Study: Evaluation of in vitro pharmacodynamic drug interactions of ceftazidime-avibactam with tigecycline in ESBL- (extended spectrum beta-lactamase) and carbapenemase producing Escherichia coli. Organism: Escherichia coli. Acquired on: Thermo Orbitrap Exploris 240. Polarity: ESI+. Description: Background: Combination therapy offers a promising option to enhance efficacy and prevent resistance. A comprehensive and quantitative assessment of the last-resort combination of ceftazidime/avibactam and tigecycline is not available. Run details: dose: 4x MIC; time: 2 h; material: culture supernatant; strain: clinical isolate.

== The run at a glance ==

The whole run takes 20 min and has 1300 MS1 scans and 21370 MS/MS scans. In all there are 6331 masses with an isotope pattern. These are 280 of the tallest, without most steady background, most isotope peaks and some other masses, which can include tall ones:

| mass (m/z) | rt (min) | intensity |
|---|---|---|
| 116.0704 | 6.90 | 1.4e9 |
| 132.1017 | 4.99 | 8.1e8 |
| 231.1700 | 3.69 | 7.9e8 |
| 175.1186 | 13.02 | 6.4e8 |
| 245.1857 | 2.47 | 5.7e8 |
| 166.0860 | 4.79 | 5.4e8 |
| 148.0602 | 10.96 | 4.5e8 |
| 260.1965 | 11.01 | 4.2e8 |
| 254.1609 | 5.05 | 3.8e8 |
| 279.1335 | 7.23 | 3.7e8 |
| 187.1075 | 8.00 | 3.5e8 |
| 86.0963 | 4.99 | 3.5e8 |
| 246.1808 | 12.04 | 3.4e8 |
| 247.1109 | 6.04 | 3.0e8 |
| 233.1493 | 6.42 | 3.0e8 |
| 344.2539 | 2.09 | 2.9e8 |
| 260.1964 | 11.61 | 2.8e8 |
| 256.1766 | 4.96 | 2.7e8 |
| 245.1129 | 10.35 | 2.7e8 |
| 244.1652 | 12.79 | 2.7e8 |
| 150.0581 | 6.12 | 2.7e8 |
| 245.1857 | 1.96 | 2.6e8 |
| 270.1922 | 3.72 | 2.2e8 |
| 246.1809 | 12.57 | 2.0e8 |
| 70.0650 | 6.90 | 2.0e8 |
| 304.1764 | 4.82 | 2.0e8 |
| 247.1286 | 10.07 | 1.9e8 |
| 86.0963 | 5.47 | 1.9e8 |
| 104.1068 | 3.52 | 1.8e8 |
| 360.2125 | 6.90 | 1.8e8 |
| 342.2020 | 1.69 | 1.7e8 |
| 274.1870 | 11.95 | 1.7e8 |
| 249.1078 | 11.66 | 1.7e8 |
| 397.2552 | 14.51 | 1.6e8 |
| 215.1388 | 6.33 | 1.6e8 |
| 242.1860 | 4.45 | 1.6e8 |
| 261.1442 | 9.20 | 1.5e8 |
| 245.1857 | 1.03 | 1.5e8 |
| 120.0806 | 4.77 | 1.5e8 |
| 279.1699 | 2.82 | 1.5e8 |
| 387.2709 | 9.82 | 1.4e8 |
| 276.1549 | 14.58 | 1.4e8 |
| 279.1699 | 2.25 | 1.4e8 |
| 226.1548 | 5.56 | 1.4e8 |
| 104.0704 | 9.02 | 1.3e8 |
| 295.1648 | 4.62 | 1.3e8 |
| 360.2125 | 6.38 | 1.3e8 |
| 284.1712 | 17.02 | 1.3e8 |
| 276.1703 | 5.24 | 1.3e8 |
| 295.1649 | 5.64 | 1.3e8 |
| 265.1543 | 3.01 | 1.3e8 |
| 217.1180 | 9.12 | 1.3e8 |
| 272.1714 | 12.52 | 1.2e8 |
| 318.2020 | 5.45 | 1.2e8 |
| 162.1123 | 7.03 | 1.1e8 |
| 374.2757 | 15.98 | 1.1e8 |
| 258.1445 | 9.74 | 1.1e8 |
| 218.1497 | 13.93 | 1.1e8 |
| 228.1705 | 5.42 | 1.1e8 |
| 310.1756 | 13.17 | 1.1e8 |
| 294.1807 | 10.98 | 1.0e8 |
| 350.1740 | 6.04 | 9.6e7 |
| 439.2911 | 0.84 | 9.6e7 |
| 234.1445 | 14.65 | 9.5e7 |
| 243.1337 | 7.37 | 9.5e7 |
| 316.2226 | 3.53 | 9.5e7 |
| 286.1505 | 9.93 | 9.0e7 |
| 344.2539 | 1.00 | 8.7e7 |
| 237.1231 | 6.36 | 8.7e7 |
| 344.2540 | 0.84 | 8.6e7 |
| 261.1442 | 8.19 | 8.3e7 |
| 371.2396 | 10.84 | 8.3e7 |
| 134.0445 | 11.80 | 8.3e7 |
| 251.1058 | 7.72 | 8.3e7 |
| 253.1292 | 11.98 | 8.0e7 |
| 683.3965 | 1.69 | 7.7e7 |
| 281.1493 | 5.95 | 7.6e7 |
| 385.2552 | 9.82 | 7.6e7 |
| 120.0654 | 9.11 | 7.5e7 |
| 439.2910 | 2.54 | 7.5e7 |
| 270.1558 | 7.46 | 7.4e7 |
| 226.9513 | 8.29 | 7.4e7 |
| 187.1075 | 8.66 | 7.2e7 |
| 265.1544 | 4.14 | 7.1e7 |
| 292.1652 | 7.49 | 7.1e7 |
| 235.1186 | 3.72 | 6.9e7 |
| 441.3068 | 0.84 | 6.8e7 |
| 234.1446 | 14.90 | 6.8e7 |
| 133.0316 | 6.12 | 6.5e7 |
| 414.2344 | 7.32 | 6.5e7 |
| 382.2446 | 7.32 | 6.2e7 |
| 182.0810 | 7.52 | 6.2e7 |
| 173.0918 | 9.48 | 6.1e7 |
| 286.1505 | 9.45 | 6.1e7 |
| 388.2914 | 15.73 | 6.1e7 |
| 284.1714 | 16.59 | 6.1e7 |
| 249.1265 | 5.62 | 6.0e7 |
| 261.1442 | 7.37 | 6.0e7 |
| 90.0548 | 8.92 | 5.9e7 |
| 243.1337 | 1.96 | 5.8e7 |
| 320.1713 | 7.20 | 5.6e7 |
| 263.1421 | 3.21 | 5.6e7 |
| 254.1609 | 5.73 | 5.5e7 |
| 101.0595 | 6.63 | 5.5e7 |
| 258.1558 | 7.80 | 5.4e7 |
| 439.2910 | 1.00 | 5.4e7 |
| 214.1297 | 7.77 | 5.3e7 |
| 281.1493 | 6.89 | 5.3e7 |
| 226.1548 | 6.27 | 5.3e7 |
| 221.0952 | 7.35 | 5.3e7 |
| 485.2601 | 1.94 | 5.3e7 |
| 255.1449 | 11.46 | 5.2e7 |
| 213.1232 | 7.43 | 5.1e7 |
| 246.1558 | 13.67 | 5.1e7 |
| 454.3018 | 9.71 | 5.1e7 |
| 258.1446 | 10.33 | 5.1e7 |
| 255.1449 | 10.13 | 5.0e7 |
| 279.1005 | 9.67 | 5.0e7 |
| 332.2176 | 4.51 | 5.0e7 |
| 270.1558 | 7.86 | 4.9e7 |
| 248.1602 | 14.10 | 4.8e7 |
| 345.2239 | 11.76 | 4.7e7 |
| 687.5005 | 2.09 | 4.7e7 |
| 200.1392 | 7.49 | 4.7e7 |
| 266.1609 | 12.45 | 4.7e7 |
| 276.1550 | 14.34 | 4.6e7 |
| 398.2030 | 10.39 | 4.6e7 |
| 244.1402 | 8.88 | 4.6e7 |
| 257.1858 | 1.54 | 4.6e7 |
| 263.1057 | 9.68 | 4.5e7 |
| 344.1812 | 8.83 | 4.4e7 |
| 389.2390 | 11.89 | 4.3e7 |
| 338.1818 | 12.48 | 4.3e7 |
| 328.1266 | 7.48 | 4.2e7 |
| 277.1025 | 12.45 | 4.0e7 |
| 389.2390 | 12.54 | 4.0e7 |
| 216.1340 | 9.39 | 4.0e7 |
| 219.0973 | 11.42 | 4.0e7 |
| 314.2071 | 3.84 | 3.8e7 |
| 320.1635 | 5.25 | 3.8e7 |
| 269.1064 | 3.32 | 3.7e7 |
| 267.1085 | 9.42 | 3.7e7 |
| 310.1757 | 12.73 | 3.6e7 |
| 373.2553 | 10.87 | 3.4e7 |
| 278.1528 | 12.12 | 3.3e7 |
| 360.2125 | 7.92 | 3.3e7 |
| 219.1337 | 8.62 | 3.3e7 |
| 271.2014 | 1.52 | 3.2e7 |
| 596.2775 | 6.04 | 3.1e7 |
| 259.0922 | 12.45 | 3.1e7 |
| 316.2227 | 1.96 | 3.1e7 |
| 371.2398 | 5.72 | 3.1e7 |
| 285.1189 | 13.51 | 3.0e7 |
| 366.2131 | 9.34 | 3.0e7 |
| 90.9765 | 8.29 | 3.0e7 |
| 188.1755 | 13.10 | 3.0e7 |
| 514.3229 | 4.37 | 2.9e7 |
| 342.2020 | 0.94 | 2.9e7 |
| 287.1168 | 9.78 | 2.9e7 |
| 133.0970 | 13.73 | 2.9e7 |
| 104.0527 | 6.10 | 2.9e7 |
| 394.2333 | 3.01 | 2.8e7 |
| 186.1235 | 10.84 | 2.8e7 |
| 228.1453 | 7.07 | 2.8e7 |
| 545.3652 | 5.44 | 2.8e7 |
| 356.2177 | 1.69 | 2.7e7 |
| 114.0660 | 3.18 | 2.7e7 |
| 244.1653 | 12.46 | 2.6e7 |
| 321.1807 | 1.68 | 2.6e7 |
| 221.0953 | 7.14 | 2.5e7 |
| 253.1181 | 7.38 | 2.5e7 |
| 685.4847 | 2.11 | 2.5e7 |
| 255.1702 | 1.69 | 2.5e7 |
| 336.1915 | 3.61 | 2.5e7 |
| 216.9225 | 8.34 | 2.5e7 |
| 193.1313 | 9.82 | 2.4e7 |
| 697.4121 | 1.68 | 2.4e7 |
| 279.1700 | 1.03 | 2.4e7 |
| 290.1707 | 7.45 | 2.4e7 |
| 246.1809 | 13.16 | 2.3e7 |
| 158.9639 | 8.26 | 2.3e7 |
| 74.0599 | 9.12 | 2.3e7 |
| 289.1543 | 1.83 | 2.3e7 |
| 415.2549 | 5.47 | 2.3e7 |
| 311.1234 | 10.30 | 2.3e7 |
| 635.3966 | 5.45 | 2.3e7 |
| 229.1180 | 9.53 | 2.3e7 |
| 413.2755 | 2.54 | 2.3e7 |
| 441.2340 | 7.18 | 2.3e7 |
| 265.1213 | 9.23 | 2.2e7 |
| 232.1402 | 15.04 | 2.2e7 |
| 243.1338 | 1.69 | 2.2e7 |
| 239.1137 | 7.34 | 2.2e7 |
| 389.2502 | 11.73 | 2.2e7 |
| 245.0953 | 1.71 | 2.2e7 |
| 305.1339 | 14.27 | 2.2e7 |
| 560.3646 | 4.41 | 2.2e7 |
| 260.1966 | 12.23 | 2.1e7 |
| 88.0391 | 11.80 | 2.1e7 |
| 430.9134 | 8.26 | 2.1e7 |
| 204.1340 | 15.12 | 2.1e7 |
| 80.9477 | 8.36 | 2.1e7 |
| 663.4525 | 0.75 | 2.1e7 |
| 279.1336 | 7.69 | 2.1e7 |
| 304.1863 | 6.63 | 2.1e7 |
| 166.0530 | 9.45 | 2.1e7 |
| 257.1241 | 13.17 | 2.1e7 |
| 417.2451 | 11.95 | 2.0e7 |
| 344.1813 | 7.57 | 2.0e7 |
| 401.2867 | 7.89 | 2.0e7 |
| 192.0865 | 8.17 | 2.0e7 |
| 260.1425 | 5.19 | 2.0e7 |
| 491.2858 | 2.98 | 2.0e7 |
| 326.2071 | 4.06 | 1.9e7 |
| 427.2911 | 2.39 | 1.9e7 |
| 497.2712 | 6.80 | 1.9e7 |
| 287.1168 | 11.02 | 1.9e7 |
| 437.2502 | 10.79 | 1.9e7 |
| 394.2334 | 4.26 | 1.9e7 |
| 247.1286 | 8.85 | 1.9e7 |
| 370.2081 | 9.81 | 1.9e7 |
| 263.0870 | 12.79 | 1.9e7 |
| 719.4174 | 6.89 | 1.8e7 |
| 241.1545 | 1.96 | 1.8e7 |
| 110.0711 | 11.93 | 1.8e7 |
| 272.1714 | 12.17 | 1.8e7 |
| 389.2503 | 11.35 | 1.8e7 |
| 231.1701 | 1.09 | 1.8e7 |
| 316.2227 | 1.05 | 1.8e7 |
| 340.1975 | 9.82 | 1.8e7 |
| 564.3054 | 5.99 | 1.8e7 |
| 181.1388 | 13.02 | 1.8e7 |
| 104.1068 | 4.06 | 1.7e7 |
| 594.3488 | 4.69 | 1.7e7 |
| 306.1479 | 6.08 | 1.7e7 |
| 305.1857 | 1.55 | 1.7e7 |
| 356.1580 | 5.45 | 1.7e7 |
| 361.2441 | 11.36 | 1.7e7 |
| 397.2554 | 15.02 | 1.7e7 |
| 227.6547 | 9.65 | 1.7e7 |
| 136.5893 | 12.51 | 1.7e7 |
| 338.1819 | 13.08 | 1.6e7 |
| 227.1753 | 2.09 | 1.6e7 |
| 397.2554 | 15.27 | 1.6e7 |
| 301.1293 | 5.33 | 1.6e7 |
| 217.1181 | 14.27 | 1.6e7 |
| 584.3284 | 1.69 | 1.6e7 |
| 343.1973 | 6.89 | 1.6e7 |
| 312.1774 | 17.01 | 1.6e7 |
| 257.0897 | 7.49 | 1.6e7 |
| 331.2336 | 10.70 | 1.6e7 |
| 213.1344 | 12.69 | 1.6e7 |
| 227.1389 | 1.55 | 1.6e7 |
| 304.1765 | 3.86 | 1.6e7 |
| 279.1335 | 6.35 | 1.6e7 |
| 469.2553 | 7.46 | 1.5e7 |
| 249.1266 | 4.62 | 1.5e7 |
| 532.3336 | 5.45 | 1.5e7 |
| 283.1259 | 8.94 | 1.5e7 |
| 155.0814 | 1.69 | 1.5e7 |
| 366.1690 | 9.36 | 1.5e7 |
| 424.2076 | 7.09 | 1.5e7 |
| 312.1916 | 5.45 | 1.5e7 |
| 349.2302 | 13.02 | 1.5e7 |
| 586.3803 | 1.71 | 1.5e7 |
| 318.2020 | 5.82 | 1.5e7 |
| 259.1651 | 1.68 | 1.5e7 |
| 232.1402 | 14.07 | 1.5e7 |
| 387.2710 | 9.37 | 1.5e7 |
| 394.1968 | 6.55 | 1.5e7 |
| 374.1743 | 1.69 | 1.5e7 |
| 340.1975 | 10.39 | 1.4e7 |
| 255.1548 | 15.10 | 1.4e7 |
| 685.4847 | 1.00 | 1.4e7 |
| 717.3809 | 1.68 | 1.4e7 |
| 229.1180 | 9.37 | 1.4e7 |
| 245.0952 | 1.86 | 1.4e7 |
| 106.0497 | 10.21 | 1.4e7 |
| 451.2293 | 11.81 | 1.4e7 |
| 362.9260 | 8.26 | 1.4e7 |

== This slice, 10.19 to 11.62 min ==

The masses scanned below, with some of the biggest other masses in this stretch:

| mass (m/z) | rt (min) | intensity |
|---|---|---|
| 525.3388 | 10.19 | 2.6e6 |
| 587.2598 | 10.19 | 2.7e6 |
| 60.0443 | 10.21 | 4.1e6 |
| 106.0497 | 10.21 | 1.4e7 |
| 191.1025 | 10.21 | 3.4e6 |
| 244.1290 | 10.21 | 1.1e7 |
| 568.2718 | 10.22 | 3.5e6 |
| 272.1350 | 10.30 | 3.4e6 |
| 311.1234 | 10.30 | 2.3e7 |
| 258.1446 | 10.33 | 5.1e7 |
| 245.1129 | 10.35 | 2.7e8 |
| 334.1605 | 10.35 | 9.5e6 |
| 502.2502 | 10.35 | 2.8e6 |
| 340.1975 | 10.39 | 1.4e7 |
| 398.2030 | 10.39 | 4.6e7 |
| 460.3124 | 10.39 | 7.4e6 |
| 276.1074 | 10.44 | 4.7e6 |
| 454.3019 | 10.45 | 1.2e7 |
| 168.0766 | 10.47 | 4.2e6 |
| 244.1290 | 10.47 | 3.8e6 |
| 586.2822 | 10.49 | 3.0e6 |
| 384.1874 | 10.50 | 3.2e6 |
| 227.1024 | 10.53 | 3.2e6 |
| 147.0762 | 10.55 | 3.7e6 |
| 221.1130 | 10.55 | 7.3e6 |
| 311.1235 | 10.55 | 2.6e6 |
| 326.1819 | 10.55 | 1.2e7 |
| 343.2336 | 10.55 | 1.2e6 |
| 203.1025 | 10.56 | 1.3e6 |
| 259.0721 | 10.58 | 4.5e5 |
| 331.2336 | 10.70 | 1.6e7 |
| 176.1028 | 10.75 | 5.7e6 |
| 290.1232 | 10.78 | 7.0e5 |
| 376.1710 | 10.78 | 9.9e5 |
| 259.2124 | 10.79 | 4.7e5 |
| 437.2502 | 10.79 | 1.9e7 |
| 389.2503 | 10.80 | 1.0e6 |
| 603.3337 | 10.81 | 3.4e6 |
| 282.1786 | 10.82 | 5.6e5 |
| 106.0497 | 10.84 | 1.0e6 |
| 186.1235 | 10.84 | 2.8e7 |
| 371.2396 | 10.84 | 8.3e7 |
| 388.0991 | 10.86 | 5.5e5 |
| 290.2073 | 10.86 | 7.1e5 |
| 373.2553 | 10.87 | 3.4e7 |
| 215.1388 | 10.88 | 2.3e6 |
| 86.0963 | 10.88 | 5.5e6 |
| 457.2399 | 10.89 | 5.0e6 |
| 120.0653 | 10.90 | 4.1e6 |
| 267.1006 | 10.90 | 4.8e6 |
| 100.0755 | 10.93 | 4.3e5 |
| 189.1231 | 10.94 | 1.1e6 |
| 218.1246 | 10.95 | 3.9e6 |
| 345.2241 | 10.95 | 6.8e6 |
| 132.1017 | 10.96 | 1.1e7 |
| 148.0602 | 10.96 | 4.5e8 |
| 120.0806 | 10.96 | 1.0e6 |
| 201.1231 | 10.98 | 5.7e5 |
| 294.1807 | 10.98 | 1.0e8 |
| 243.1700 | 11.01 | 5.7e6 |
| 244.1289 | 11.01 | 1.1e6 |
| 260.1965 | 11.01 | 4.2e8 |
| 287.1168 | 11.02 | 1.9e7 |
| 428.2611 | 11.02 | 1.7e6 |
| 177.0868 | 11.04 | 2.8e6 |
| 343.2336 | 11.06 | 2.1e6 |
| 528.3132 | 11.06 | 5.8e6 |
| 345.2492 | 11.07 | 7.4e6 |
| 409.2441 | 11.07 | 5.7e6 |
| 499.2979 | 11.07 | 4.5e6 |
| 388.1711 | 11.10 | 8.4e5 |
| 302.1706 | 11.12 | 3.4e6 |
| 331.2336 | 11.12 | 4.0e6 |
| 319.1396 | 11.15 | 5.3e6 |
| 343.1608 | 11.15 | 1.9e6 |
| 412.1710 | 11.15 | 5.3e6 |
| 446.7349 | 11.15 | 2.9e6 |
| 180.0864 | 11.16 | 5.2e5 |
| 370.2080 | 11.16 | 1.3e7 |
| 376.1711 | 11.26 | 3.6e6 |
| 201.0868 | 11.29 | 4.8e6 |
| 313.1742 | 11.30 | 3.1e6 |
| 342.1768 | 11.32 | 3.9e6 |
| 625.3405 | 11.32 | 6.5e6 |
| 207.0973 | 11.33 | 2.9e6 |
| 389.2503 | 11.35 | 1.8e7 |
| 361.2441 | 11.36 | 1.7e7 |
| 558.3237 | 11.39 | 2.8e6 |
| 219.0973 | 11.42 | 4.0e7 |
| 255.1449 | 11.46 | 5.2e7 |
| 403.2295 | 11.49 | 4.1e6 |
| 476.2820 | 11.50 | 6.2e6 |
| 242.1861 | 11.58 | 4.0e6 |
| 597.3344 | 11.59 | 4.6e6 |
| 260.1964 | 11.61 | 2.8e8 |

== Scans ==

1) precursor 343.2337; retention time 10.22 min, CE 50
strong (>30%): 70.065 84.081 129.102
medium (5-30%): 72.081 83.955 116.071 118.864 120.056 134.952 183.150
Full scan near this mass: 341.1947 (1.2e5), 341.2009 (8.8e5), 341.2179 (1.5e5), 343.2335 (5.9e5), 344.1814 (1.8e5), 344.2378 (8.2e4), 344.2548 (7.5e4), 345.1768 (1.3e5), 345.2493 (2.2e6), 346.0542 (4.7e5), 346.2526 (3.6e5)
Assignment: [M+H]+ of C16H30N4O4; a weak lead is Lys-Val-Pro, CC(C)C(NC(=O)C(N)CCCCN)C(=O)N1CCCC1C(=O)O or something close to it. (p = 0.50). Class: Carboxylic acids and derivatives.
Ranked candidates for C16H30N4O4 [M+H]+: Lys-Val-Pro, CC(C)C(NC(=O)C(N)CCCCN)C(=O)N1CCCC1C(=O)O (38%); Val-Lys-Pro, CC(C)C(N)C(=O)NC(CCCCN)C(=O)N1CCCC1C(=O)O (3%); something else (59%)

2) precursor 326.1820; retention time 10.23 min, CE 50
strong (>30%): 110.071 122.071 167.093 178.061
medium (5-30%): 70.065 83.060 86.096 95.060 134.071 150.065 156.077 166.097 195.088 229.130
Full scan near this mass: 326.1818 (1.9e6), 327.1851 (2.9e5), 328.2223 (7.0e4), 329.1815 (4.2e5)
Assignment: Likely formula C14H23N5O4 ([M+H]+, ion C14H24N5O4+). (p = 1.00).
Ranked candidates for C14H23N5O4 [M+H]+: CC(C)CC(NC(=O)C(Cc1cnc[nH]1)NC(=O)CN)C(=O)O (11%); CCC(C)C(NC(=O)C(Cc1cnc[nH]1)NC(=O)CN)C(=O)O (7%); something else (82%)

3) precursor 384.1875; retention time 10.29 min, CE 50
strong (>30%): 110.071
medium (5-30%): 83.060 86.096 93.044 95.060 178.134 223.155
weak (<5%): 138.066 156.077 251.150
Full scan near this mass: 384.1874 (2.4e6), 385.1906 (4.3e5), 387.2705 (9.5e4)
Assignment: [M+H]+ of C16H25N5O6; a weak lead is CC(C)CC(NC(=O)C(N)Cc1cnc[nH]1)C(=O)NC(CC(=O)O)C(=O)O or something close to it. (p = 0.52).
Ranked candidates for C16H25N5O6 [M+H]+: CC(C)CC(NC(=O)C(N)Cc1cnc[nH]1)C(=O)NC(CC(=O)O)C(=O)O (11%); CCC(C)C(NC(=O)C(N)Cc1cnc[nH]1)C(=O)NC(CC(=O)O)C(=O)O (6%); something else (83%)

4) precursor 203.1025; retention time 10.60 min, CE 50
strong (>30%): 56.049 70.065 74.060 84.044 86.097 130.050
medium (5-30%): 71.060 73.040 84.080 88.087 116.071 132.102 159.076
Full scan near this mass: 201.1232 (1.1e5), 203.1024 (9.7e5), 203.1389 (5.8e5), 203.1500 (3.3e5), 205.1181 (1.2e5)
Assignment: Composition C8H15N2O4+; not identified further. (p = 1.00)

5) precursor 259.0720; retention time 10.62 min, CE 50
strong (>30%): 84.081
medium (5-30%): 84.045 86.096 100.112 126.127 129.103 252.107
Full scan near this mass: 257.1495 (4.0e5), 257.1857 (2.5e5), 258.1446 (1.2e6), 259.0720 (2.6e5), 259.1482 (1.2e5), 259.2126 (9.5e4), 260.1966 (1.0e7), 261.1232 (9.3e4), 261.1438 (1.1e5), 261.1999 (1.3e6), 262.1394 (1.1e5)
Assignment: Likely formula C8H16N2O4S ([M+Na]+, ion C8H16N2NaO4S+). This ion alone may not settle the call. (p = 0.93)

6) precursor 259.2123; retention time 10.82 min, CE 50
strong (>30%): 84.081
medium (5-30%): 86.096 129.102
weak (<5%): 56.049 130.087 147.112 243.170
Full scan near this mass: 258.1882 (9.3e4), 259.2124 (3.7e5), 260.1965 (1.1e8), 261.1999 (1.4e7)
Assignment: Likely formula C12H26N4O2 ([M+H]+, ion C12H27N4O2+). (p = 0.96). Class: Carboxylic acids and derivatives.
Ranked candidates for C12H26N4O2 [M+H]+: CC(C)CC(NC(=O)C(N)CCCCN)C(N)=O (in silico) (12%); something else (88%)

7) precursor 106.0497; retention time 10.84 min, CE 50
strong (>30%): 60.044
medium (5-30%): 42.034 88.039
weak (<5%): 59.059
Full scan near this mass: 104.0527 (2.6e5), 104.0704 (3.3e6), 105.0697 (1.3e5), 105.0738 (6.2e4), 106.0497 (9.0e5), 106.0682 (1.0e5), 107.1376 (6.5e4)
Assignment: Mass differences fit H2O to 88.039, CH2O2 to 60.044, CH2O2 + H2O to 42.034. [M+H]+ of C3H7NO3, probably SERINE, NC(CO)C(=O)O. (p = 0.72).
Ranked candidates for C3H7NO3 [M+H]+: SERINE, NC(CO)C(=O)O (72%); something else (28%)

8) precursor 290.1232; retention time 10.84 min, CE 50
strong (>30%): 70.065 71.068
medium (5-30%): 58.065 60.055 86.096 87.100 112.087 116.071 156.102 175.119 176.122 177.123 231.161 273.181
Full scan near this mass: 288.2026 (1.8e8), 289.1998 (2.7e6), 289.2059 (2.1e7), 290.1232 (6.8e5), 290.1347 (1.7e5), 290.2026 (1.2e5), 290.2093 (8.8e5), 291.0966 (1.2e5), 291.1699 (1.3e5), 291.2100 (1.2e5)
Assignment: Likely formula C12H19NO7 ([M+H]+, ion C12H20NO7+). The spectrum may be mixed.

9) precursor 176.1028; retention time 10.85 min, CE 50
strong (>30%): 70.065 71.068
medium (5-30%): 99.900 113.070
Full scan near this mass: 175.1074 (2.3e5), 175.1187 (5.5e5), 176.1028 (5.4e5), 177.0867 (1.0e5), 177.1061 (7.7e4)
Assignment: Likely formula C6H13N3O3 ([M+H]+, ion C6H14N3O3+). (p = 0.84).
Ranked candidates for C6H13N3O3 [M+H]+: Citrulline, NC(=O)NCCCC(N)C(=O)O (15%); something else (85%)

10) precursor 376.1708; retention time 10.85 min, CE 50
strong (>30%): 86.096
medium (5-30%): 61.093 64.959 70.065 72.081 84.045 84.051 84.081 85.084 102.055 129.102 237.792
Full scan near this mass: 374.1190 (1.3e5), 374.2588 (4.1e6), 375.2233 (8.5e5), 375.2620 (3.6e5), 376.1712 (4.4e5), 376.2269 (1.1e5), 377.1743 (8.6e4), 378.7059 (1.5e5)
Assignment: [M+H]+ of C15H25N3O8; a weak lead is Asp-Leu-Glu, CC(C)CC(NC(=O)C(N)CC(=O)O)C(=O)NC(CCC(=O)O)C(=O)O or something close to it. (p = 0.52)

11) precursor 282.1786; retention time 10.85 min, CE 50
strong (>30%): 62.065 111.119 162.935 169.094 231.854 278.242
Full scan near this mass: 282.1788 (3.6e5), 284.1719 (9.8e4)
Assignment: Composition C12H25N3NaO3+; not identified further. This scan alone may not settle the call. Some main peaks are unassigned, so the spectrum may be mixed.

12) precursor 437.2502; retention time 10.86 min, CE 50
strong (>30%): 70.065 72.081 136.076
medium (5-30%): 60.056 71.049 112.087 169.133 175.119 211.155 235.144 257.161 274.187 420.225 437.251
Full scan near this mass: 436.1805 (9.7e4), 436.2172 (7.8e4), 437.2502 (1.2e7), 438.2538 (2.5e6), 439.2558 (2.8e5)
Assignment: [M+H]+ of C20H32N6O5; a weak lead is Tyr-Val-Arg, CC(C)C(NC(=O)C(N)Cc1ccc(O)cc1)C(=O)NC(CCCN=C(N)N)C(=O)O or something close to it. (p = 0.51). Class: Polypeptides.
Ranked candidates for C20H32N6O5 [M+H]+: Tyr-Val-Arg, CC(C)C(NC(=O)C(N)Cc1ccc(O)cc1)C(=O)NC(CCCN=C(N)N)C(=O)O (24%); something else (76%)

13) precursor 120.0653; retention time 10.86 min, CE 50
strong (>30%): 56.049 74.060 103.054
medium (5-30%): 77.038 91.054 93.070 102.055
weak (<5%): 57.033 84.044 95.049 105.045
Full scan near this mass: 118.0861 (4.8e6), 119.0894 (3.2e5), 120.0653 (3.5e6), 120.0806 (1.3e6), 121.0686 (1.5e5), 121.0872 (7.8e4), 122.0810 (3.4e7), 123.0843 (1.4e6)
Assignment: Mass differences fit H2O to 102.055, CH2O2 to 74.060, CH2O2 + H2O to 56.049. Composition C4H10NO3+; not identified further. (p = 1.00)

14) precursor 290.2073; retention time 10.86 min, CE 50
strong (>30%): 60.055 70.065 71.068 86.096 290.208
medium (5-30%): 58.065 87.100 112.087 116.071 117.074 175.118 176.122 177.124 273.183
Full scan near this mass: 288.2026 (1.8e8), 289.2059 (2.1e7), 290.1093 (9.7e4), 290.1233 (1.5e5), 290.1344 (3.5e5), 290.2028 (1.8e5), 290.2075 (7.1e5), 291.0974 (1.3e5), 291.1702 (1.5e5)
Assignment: By mass alone: 116.071 C5H10NO2+, 112.087 C5H10N3+, 86.096 C5H12N+, 70.065 C4H8N+, 58.065 C3H8N+. No formula scored well. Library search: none. The spectrum may be mixed.

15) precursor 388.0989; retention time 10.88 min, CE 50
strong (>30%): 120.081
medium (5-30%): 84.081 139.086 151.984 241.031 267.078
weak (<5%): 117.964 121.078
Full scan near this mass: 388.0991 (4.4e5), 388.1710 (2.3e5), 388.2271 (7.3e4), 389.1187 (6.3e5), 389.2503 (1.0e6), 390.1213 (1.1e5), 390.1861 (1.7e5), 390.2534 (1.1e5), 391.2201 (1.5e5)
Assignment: Likely formula C15H21N3O5S2 ([M+H]+, ion C15H22N3O5S2+). (p = 0.98). Class: Carboxylic acids and derivatives.
Ranked candidates for C15H21N3O5S2 [M+H]+: NC(CSSCC(NC(=O)C(N)Cc1ccccc1)C(=O)O)C(=O)O (in silico) (20%); something else (80%)

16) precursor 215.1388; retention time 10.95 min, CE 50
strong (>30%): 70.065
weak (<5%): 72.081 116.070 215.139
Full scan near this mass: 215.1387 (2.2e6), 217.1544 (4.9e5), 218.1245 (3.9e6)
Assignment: Composition C10H19N2O3+; not identified further. Possibly formed in the source. (p = 1.00)

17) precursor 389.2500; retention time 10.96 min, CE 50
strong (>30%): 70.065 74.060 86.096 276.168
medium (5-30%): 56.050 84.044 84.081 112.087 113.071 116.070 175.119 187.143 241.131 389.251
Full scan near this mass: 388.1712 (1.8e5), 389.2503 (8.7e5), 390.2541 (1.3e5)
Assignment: Composition C16H33N6O5+; not identified further. (p = 0.99)

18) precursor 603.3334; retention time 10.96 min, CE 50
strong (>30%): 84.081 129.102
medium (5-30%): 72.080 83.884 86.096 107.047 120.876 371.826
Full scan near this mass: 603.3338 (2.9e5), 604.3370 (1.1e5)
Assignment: Likely formula C26H46N6O10 ([M+H]+, ion C26H47N6O10+). (p = 0.94)

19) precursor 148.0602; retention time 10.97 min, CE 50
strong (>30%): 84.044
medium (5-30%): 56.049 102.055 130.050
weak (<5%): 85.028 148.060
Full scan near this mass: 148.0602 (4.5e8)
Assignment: glutamic acid, C5H9NO4, [M+H]+, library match (level 2). SMILES NC(CCC(=O)O)C(=O)O

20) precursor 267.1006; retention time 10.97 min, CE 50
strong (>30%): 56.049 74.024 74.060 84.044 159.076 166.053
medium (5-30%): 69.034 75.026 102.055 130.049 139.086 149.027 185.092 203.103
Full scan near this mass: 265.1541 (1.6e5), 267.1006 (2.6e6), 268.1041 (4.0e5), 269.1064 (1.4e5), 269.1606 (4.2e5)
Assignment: Likely formula C9H18N2O5S ([M+H]+, ion C9H19N2O5S+). (p = 1.00).
Ranked candidates for C9H18N2O5S [M+H]+: CC(O)C(N)C(=O)NC(CCS(C)=O)C(=O)O (31%); something else (69%)

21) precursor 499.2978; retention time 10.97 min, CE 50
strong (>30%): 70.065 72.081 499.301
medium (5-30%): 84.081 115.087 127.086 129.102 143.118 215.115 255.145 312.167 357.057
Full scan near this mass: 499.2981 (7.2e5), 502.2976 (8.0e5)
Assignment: Likely formula C21H38N8O6 ([M+H]+, ion C21H39N8O6+). (p = 0.97)

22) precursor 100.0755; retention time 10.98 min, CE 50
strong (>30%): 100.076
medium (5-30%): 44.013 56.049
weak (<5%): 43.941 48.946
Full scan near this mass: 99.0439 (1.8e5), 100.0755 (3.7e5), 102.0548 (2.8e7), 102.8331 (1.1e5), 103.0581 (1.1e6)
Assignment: Composition C5H10NO+; not identified further. (p = 0.99)

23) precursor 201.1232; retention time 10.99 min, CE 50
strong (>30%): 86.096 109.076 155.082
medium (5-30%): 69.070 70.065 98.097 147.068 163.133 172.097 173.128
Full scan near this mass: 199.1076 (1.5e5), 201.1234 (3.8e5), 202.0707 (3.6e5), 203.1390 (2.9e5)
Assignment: Composition C9H17N2O3+; not identified further. Possibly formed in the source. (p = 0.96)

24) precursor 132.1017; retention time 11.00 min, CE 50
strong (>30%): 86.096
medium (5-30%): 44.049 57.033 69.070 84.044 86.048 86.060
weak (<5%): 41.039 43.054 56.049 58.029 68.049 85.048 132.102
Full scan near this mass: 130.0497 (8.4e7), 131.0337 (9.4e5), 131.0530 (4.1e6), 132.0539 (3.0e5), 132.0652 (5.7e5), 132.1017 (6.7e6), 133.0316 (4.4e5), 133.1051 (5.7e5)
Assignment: C6H13NO2, [M+H]+: Leucine or an isomer (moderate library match). CC(C)CC(N)C(=O)O

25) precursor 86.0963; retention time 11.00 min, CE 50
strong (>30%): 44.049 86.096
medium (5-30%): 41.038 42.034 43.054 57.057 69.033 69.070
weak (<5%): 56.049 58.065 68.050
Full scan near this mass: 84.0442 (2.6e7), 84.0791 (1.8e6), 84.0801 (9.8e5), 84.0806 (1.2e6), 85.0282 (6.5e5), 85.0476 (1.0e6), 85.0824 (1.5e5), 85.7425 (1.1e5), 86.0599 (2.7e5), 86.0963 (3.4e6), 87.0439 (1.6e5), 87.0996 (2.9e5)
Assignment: Composition C5H12N+; not identified further. Possibly formed in the source. (p = 1.00)

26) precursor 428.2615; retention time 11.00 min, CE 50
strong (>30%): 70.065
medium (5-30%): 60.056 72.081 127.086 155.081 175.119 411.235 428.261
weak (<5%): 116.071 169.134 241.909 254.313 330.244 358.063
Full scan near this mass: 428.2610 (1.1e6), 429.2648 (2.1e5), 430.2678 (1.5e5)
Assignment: Likely formula C18H33N7O5 ([M+H]+, ion C18H34N7O5+). (p = 0.95).
Ranked candidates for C18H33N7O5 [M+H]+: CC(C)C(N)C(=O)NCC(=O)N1CCCC1C(=O)NC(CCCNC(=N)N)C(=O)O (in silico) (11%); something else (89%)

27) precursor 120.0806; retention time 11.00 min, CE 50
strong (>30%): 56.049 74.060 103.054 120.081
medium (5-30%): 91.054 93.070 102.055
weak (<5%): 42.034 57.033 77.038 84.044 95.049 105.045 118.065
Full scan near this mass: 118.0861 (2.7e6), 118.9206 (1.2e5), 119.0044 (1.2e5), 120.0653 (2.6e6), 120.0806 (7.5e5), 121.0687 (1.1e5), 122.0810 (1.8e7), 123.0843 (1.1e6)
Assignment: Composition C8H10N+; not identified further. Possibly formed in the source. (p = 1.00)

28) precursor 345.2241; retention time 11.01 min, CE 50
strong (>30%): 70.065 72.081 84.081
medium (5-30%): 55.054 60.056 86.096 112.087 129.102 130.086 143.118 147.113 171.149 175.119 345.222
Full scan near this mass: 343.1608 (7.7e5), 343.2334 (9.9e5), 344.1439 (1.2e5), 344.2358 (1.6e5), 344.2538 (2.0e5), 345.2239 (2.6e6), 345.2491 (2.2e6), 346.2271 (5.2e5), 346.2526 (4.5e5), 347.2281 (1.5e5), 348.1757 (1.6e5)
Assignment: Likely formula C14H28N6O4 ([M+H]+, ion C14H29N6O4+). (p = 0.99)

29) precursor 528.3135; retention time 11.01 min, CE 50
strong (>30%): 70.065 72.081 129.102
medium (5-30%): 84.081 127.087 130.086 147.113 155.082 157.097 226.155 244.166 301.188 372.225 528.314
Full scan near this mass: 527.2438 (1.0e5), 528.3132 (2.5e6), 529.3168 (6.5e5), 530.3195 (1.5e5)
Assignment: Likely formula C23H41N7O7 ([M+H]+, ion C23H42N7O7+). (p = 0.99)

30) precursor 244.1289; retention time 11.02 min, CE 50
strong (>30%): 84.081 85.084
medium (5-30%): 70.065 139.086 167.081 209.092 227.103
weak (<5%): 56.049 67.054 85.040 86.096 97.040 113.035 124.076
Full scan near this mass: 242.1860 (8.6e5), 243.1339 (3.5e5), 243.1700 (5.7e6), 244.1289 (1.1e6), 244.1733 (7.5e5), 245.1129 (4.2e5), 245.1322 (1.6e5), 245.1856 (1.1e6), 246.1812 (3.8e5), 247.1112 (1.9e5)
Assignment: Composition C10H18N3O4+; not identified further. (p = 0.99)

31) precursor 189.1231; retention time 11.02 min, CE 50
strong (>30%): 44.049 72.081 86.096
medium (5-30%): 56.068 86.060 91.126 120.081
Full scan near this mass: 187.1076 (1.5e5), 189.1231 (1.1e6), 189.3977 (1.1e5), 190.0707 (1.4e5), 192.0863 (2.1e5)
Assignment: Composition C8H17N2O3+; not identified further. Possibly formed in the source. (p = 1.00)

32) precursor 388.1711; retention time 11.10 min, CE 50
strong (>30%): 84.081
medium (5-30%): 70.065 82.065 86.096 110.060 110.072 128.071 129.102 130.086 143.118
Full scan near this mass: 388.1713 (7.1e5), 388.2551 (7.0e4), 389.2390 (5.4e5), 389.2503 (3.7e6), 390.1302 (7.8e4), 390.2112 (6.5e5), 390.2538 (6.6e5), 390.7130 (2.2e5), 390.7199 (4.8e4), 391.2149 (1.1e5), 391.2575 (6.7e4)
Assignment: Ion C16H26N3O8+; neutral C16H25N3O8, RDBE 6; structure open.

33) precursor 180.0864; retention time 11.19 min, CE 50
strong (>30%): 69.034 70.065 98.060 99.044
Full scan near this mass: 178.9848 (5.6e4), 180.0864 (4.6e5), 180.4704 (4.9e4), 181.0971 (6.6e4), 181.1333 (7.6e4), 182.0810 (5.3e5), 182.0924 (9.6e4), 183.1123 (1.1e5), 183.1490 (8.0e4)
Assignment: Likely formula C6H13NO5 ([M+H]+, ion C6H14NO5+). (p = 0.98).
Ranked candidates for C6H13NO5 [M+H]+: 2-amino-4,5-dihydroxy-4-(hydroxymethyl)pentanoic acid, NC(CC(O)(CO)CO)C(=O)O (14%); NC(C(=O)O)C(O)CC(O)CO (in silico) (8%); 2-amino-4,5,6-trihydroxyhexanoic acid, NC(CC(O)C(O)CO)C(=O)O (in silico) (4%); 2,4,5,6-tetrahydroxyhexanamide, NC(=O)C(O)CC(O)C(O)CO (4%); something else (70%)

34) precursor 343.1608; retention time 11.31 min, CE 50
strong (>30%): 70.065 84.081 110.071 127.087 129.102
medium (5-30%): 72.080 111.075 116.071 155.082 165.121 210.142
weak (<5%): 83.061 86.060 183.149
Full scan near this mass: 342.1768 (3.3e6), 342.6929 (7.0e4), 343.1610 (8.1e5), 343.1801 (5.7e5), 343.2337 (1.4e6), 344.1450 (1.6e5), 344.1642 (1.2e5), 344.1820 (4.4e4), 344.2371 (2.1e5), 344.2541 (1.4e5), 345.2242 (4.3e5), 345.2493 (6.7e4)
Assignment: Likely formula C14H22N4O6 ([M+H]+, ion C14H23N4O6+). (p = 0.88) The spectrum may be mixed.
Ranked candidates for C14H22N4O6 [M+H]+: NCC(=O)N1CCCC1C(=O)NCC(=O)N1CC(O)CC1C(=O)O (10%); NCC(=O)N1CCCC1C(=O)N1CC(O)CC1C(=O)NCC(=O)O (in silico) (7%); something else (83%)

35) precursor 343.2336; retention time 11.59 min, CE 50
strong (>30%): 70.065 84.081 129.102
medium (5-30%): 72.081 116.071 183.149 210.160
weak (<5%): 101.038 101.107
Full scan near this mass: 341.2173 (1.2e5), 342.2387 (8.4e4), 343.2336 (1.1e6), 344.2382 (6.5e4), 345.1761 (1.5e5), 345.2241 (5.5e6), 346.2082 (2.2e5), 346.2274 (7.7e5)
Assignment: [M+H]+ of C16H30N4O4; a weak lead is Lys-Val-Pro, CC(C)C(NC(=O)C(N)CCCCN)C(=O)N1CCCC1C(=O)O or something close to it. (p = 0.50). Class: Carboxylic acids and derivatives.
Ranked candidates for C16H30N4O4 [M+H]+: Lys-Val-Pro, CC(C)C(NC(=O)C(N)CCCCN)C(=O)N1CCCC1C(=O)O (38%); Val-Lys-Pro, CC(C)C(N)C(=O)NC(CCCCN)C(=O)N1CCCC1C(=O)O (3%); something else (59%)

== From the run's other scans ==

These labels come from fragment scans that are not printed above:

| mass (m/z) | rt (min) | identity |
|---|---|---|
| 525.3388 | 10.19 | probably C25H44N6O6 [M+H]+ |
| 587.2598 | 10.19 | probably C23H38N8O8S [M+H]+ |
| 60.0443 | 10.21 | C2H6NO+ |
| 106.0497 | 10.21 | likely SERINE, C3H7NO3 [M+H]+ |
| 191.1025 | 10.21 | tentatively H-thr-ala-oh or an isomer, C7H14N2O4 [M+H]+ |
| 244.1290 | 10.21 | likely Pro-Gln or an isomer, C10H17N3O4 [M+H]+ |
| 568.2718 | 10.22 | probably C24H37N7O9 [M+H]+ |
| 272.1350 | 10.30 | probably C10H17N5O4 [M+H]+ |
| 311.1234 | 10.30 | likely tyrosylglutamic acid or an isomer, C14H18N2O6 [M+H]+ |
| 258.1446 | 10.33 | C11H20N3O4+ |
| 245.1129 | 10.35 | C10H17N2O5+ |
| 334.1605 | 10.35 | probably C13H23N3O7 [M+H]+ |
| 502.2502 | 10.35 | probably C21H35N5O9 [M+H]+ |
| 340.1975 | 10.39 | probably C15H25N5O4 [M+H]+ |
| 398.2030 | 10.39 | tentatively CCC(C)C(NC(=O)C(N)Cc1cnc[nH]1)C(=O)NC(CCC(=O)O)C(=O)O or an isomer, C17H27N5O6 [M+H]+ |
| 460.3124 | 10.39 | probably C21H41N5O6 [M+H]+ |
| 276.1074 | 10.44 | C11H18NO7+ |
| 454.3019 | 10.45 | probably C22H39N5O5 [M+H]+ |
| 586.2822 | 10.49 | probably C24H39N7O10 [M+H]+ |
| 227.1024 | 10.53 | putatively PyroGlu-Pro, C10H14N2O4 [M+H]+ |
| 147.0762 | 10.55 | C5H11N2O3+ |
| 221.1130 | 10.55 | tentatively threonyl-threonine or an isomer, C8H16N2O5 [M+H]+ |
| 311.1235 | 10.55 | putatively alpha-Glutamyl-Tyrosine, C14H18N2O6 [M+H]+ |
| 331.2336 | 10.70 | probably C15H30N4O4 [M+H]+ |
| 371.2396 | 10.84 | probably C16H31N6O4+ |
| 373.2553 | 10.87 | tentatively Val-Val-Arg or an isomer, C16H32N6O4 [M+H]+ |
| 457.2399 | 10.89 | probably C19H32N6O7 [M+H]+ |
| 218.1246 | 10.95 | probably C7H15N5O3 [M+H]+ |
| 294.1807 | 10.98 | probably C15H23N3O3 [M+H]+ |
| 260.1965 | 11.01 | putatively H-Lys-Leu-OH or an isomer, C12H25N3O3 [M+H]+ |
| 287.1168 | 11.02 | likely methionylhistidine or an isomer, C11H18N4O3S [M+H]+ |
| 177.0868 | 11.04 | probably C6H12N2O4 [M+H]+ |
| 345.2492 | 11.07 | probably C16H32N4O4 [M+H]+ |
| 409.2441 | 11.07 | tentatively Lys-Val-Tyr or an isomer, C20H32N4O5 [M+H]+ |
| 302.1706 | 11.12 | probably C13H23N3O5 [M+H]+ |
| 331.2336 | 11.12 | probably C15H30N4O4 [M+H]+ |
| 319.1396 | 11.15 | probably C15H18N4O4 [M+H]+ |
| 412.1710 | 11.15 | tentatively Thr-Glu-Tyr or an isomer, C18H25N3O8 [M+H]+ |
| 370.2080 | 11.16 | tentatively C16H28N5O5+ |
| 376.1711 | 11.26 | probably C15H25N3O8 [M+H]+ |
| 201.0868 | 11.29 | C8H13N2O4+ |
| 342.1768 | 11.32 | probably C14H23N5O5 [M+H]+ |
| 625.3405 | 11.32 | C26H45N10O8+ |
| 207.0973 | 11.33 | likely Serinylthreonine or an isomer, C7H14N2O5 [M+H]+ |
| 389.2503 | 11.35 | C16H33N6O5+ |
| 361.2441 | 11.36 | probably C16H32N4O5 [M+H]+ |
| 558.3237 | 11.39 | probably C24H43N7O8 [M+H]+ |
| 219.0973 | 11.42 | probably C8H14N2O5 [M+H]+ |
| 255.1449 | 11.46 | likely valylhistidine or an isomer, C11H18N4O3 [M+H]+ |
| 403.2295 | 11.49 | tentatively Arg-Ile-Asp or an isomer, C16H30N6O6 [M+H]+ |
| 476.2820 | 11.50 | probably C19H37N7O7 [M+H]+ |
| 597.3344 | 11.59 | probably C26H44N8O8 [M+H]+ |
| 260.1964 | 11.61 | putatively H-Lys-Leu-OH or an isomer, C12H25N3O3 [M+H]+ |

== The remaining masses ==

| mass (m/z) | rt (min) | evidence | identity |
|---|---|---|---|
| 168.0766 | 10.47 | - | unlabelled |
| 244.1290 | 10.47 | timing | probably [M+NH4]+ of the molecule that gives 227.1024 (putatively PyroGlu-Pro) |
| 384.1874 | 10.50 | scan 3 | tentatively CC(C)CC(NC(=O)C(N)Cc1cnc[nH]1)C(=O)NC(CC(=O)O)C(=O)O or an isomer, C16H25N5O6 [M+H]+ |
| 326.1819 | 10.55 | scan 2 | probably C14H23N5O4 [M+H]+ |
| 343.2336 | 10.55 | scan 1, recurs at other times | tentatively Lys-Val-Pro or an isomer, C16H30N4O4 [M+H]+ (perhaps background, or a peak's tail) |
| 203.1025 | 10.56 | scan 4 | C8H15N2O4+ |
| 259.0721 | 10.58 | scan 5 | probably C8H16N2O4S [M+Na]+ |
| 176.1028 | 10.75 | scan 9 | probably C6H13N3O3 [M+H]+ |
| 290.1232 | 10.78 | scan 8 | probably C12H19NO7 [M+H]+ (the spectrum may be mixed) |
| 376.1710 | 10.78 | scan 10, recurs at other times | tentatively Asp-Leu-Glu or an isomer, C15H25N3O8 [M+H]+ (perhaps background, or a peak's tail) |
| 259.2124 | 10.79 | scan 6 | probably C12H26N4O2 [M+H]+ |
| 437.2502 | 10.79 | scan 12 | tentatively Tyr-Val-Arg or an isomer, C20H32N6O5 [M+H]+ |
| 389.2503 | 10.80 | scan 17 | C16H33N6O5+ |
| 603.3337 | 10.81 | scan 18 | probably C26H46N6O10 [M+H]+ |
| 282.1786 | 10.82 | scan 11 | probably C12H25N3NaO3+ (the spectrum may be mixed) |
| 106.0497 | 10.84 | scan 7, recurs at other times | likely SERINE, C3H7NO3 [M+H]+ (perhaps background, or a peak's tail) |
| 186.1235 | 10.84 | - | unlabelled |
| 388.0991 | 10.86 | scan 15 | probably C15H21N3O5S2 [M+H]+ |
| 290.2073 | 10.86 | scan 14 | unlabelled |
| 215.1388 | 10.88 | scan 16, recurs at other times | C10H19N2O3+ (perhaps background, or a peak's tail) |
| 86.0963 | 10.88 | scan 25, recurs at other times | C5H12N+ (perhaps background, or a peak's tail) |
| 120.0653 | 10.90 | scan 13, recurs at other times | C4H10NO3+ (perhaps background, or a peak's tail) |
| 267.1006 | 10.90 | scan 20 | probably C9H18N2O5S [M+H]+ |
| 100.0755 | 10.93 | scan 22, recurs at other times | C5H10NO+ (perhaps background, or a peak's tail) |
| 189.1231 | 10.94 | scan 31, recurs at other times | C8H17N2O3+ (perhaps background, or a peak's tail) |
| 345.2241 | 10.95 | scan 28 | probably C14H28N6O4 [M+H]+ |
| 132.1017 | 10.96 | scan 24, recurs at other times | tentatively Leucine or an isomer, C6H13NO2 [M+H]+ (perhaps background, or a peak's tail) |
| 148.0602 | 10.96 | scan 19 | putatively glutamic acid, C5H9NO4 [M+H]+ |
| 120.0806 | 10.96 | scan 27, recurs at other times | C8H10N+ (perhaps background, or a peak's tail) |
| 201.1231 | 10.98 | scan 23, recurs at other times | C9H17N2O3+ (perhaps background, or a peak's tail) |
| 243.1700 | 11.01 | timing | probably [M+H-NH3]+ of the molecule that gives 260.1965 (putatively H-Lys-Leu-OH or an isomer) |
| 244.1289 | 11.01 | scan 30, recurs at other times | C10H18N3O4+ (perhaps background, or a peak's tail) |
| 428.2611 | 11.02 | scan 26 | probably C18H33N7O5 [M+H]+ |
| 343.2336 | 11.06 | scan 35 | tentatively Lys-Val-Pro or an isomer, C16H30N4O4 [M+H]+ |
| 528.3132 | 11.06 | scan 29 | probably C23H41N7O7 [M+H]+ |
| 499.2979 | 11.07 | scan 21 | probably C21H38N8O6 [M+H]+ |
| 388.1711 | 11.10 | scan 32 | C16H26N3O8+ |
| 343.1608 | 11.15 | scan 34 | probably C14H22N4O6 [M+H]+ (the spectrum may be mixed) |
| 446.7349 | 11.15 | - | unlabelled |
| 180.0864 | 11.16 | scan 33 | probably C6H13NO5 [M+H]+ |
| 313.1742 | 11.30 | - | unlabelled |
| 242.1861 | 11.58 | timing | probably [M+H-H2O]+ of the molecule that gives 260.1964 (putatively H-Lys-Leu-OH or an isomer) |

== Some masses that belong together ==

- At 10.53 min, 2 masses probably come from one molecule, putatively PyroGlu-Pro (C10H14N2O4): 227.1024 [M+H]+ and 244.1290 [M+NH4]+.
- At 11.01 min, 2 masses probably come from one molecule, putatively H-Lys-Leu-OH or an isomer (C12H25N3O3): 260.1965 [M+H]+ and 243.1700 [M+H-NH3]+.
- At 11.61 min, 2 masses probably come from one molecule, putatively H-Lys-Leu-OH or an isomer (C12H25N3O3): 260.1964 [M+H]+ and 242.1861 [M+H-H2O]+.